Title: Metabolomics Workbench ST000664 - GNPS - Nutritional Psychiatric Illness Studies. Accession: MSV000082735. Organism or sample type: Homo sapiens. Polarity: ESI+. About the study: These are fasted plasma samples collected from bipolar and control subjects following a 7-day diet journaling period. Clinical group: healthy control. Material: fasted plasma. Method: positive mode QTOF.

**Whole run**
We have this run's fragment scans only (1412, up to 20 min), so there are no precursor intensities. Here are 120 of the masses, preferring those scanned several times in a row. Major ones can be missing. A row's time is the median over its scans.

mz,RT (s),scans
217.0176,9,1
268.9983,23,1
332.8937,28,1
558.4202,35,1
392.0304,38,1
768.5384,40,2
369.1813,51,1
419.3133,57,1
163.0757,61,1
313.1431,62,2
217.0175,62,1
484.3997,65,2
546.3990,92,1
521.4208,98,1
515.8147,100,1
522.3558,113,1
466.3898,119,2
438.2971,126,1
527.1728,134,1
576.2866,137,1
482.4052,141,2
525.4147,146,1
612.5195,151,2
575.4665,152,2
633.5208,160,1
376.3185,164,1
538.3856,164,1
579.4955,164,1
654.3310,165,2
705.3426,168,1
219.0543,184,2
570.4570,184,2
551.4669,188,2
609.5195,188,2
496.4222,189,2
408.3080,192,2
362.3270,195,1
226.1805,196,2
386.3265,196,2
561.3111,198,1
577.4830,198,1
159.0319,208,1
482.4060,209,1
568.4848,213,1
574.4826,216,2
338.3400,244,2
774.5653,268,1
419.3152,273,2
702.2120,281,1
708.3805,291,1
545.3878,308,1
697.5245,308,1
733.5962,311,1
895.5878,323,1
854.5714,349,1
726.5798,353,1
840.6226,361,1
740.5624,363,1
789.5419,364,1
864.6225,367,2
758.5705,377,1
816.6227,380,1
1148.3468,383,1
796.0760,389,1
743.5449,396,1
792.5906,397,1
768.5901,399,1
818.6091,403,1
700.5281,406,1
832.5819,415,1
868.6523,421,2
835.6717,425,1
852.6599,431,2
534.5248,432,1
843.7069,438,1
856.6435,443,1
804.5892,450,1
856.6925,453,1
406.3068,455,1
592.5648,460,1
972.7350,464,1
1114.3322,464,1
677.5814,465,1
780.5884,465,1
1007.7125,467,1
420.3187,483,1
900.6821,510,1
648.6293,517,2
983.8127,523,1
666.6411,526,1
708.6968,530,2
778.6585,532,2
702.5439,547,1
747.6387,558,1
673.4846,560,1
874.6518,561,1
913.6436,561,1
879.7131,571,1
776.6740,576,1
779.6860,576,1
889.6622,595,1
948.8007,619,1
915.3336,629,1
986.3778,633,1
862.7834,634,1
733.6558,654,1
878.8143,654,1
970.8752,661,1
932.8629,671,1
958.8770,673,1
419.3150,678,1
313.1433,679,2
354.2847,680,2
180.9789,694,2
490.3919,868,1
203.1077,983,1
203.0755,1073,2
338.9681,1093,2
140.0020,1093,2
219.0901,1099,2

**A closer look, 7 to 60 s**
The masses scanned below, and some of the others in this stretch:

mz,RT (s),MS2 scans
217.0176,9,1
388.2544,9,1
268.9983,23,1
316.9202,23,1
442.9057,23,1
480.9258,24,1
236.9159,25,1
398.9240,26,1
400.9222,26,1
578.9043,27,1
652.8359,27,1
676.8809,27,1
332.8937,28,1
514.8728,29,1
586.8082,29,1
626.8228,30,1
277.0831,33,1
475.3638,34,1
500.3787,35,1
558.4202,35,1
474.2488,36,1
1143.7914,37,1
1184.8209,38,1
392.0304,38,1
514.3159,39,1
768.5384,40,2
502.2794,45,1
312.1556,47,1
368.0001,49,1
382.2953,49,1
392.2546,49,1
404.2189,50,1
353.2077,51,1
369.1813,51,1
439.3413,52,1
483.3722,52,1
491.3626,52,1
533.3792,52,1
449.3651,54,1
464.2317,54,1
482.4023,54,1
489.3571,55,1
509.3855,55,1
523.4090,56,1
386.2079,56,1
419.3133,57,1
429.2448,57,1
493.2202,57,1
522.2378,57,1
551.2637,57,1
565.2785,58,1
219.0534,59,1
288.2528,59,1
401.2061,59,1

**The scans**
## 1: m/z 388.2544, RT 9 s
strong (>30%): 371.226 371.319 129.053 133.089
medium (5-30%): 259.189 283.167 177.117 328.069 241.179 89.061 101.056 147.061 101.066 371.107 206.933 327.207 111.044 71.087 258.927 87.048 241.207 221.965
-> Best ion formula, uncertain: C16H38NO9+.

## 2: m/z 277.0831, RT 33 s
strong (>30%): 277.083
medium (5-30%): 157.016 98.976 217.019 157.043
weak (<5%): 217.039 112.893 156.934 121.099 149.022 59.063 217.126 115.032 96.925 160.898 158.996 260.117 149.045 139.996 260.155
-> Reads as metal adduct ion. Confidence 0.54.

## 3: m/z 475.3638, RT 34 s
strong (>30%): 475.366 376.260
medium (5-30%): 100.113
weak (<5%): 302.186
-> By mass alone: 100.113 C6H14N+. Ranked ion formulas (unconfirmed): C27H47N4O3+ 0.15.

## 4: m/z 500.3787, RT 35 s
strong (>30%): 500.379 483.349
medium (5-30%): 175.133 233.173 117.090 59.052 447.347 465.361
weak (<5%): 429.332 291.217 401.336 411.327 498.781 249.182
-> Composition C24H54NO9+; not identified further. This scan alone may not settle the call.

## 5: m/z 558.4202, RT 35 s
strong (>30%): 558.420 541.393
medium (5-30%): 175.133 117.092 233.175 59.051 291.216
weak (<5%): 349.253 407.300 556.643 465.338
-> Precursor loses NH3 to 541.393. Tentatively PPG (9), CC(O)COC(C)COC(C)COC(C)COC(C)COC(C)COC(C)COC(C)COC(C)CO (C27H56O10, [M+NH4]+). Confidence 0.67.
Structure candidates for C27H56O10 [M+NH4]+, most likely first: PPG (9), CC(O)COC(C)COC(C)COC(C)COC(C)COC(C)COC(C)COC(C)COC(C)CO: 0.67; other: 0.33

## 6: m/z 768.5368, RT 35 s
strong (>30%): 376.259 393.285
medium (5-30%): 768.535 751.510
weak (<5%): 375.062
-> Precursor loses NH3 to 751.510. Tentatively CC(C)(C)C(=O)Nc1cc(NC(=O)C(C)(C)C)cc(NC(=O)C(C)(C)C)c1 (C21H33N3O3, [2M+NH4]+). This ion alone may not settle the call. Confidence 0.52.

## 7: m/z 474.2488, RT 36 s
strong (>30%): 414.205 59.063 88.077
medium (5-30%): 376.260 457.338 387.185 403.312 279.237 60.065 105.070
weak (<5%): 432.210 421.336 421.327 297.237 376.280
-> By mass alone: 105.070 C8H9+, 88.077 C4H10NO+.

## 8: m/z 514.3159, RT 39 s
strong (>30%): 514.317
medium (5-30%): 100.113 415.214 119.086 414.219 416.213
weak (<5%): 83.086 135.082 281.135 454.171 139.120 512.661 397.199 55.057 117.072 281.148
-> By mass alone: 119.086 C9H11+, 100.113 C6H14N+, 83.086 C6H11+.

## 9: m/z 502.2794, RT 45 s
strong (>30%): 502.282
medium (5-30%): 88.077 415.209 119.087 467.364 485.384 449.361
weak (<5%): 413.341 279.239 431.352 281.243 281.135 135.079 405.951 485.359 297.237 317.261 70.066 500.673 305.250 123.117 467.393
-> By mass alone: 119.087 C9H11+, 88.077 C4H10NO+, 70.066 C4H8N+.

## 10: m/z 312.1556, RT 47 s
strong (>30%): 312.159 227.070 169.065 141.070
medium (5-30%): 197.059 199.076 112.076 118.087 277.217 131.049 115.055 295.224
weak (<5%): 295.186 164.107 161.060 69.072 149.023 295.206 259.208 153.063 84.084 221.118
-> Likely Piperettine, O=C(C=CC=CC=Cc1ccc2c(c1)OCO2)N1CCCCC1 (C19H21NO3, [M+H]+). Confidence 0.71.
Structure candidates for C19H21NO3 [M+H]+, most likely first: Piperettine, O=C(C=CC=CC=Cc1ccc2c(c1)OCO2)N1CCCCC1: 0.71; other: 0.29

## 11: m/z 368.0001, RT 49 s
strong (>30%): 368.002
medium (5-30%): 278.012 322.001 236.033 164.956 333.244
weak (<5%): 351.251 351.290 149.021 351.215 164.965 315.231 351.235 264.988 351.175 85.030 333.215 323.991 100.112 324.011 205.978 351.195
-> By mass alone: 100.112 C6H14N+, 85.030 C4H5O2+.

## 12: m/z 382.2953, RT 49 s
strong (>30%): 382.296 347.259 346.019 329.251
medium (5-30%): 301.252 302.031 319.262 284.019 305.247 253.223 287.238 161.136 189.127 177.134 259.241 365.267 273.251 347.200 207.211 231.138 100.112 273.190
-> Precursor loses H2O + NH3 to 347.259. Composition C22H40NO4+; not identified further.

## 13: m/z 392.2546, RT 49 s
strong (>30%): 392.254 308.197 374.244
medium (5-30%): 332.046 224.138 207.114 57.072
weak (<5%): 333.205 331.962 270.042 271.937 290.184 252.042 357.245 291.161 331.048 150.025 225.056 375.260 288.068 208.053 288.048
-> Precursor loses H2O to 374.244. Likely formula C21H33N3O4 ([M+H]+, ion C21H34N3O4+). This scan alone may not settle the call. Confidence 0.72.
Structure candidates for C21H33N3O4 [M+H]+, most likely first: CC(C)(C)C(=O)Nc1cc(NC(=O)C(C)(C)C)c(O)c(NC(=O)C(C)(C)C)c1 (in silico): 0.12; other: 0.88

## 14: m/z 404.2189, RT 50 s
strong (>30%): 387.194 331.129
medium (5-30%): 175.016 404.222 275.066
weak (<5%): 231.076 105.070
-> Reads as metal adduct ion. Confidence 0.57.

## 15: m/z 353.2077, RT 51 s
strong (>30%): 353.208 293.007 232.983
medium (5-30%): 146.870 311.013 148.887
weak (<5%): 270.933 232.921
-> Best ion formula, uncertain: C18H34KO4+. This ion alone may not settle the call.

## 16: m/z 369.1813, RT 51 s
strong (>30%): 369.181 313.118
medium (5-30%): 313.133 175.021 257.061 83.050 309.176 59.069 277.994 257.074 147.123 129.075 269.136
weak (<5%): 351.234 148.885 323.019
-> Precursor loses C4H8 to 313.118. Best ion formula, uncertain: C21H25N2O4+. This scan alone may not settle the call. Confidence 0.72.

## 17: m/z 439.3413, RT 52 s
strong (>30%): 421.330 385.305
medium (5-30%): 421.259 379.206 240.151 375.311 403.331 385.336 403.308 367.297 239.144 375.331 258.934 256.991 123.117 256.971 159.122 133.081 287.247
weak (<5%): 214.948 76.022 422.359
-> Precursor loses H2O to 421.330. Best ion formula, uncertain: C26H47O5+. This scan alone may not settle the call. Confidence 0.77.

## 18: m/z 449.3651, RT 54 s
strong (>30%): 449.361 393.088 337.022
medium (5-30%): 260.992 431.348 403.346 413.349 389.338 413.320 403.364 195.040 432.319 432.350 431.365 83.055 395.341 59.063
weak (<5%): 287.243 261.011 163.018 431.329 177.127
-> Best ion formula, uncertain: C28H49O4+. This scan alone may not settle the call.

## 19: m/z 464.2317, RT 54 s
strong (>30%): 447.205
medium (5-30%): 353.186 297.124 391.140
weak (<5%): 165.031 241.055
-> Precursor loses NH3 to 447.205. Ranked ion formulas (unconfirmed): C25H35KN3O3+ 0.84. The first would be C25H35N3O3 as [M+K]+.

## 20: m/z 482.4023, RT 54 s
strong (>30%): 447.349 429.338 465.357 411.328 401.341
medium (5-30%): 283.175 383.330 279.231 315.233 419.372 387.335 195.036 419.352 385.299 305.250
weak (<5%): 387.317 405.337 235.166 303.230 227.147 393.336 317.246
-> Ranked ion formulas (unconfirmed): C32H52NO2+ 0.33.

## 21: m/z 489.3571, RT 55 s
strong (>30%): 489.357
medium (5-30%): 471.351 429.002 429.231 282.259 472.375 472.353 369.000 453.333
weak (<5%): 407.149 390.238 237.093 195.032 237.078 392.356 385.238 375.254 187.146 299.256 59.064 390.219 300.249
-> Precursor loses H2O to 471.351. Best ion formula, uncertain: C30H49O5+.

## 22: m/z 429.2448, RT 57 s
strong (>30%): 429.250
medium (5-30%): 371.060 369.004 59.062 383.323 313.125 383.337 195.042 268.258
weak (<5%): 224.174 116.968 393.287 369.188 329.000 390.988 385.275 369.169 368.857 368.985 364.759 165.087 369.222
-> By mass alone: 59.062 C2H7N2+.

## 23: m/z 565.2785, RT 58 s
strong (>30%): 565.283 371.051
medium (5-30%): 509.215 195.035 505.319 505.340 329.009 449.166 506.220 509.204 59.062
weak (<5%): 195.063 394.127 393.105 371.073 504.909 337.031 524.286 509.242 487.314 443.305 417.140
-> Precursor loses C4H8 to 509.215. By mass alone: 59.062 C2H7N2+.

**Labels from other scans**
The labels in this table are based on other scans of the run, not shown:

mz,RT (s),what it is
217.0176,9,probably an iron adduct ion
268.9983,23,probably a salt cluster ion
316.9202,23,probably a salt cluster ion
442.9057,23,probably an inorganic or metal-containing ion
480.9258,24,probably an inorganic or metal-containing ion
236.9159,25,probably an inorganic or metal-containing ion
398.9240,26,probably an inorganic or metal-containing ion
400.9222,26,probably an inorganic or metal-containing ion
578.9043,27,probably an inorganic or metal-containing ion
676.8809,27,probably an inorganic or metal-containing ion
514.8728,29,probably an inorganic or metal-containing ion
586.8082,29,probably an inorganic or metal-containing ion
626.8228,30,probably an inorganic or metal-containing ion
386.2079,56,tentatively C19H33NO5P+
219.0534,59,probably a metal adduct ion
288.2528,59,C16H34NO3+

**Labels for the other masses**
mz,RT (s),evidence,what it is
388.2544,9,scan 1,tentatively C16H38NO9+
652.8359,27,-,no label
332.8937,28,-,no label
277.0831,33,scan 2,probably a metal adduct ion
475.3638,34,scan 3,no label
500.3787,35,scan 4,probably C24H54NO9+
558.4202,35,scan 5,"tentatively PPG (9), C27H56O10 [M+NH4]+, usually a lab contaminant"
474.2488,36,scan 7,no label
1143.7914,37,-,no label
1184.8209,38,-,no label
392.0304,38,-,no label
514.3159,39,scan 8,no label
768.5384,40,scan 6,"tentatively CC(C)(C)C(=O)Nc1cc(NC(=O)C(C)(C)C)cc(NC(=O)C(C)(C)C)c1, C21H33N3O3 [2M+NH4]+, usually a lab contaminant"
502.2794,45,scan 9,no label
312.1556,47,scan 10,"likely Piperettine, C19H21NO3 [M+H]+"
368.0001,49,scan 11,no label
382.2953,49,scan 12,probably C22H40NO4+
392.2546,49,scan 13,probably C21H33N3O4 [M+H]+
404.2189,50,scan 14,probably a metal adduct ion
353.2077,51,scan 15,tentatively C18H34KO4+
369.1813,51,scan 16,tentatively C21H25N2O4+
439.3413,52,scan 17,tentatively C26H47O5+
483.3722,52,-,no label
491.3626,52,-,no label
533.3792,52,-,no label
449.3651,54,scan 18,tentatively C28H49O4+
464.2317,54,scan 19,no label
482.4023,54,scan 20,no label
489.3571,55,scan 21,tentatively C30H49O5+
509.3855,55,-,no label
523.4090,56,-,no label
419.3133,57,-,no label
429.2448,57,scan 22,no label
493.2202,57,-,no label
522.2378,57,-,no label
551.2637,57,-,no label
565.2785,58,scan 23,no label
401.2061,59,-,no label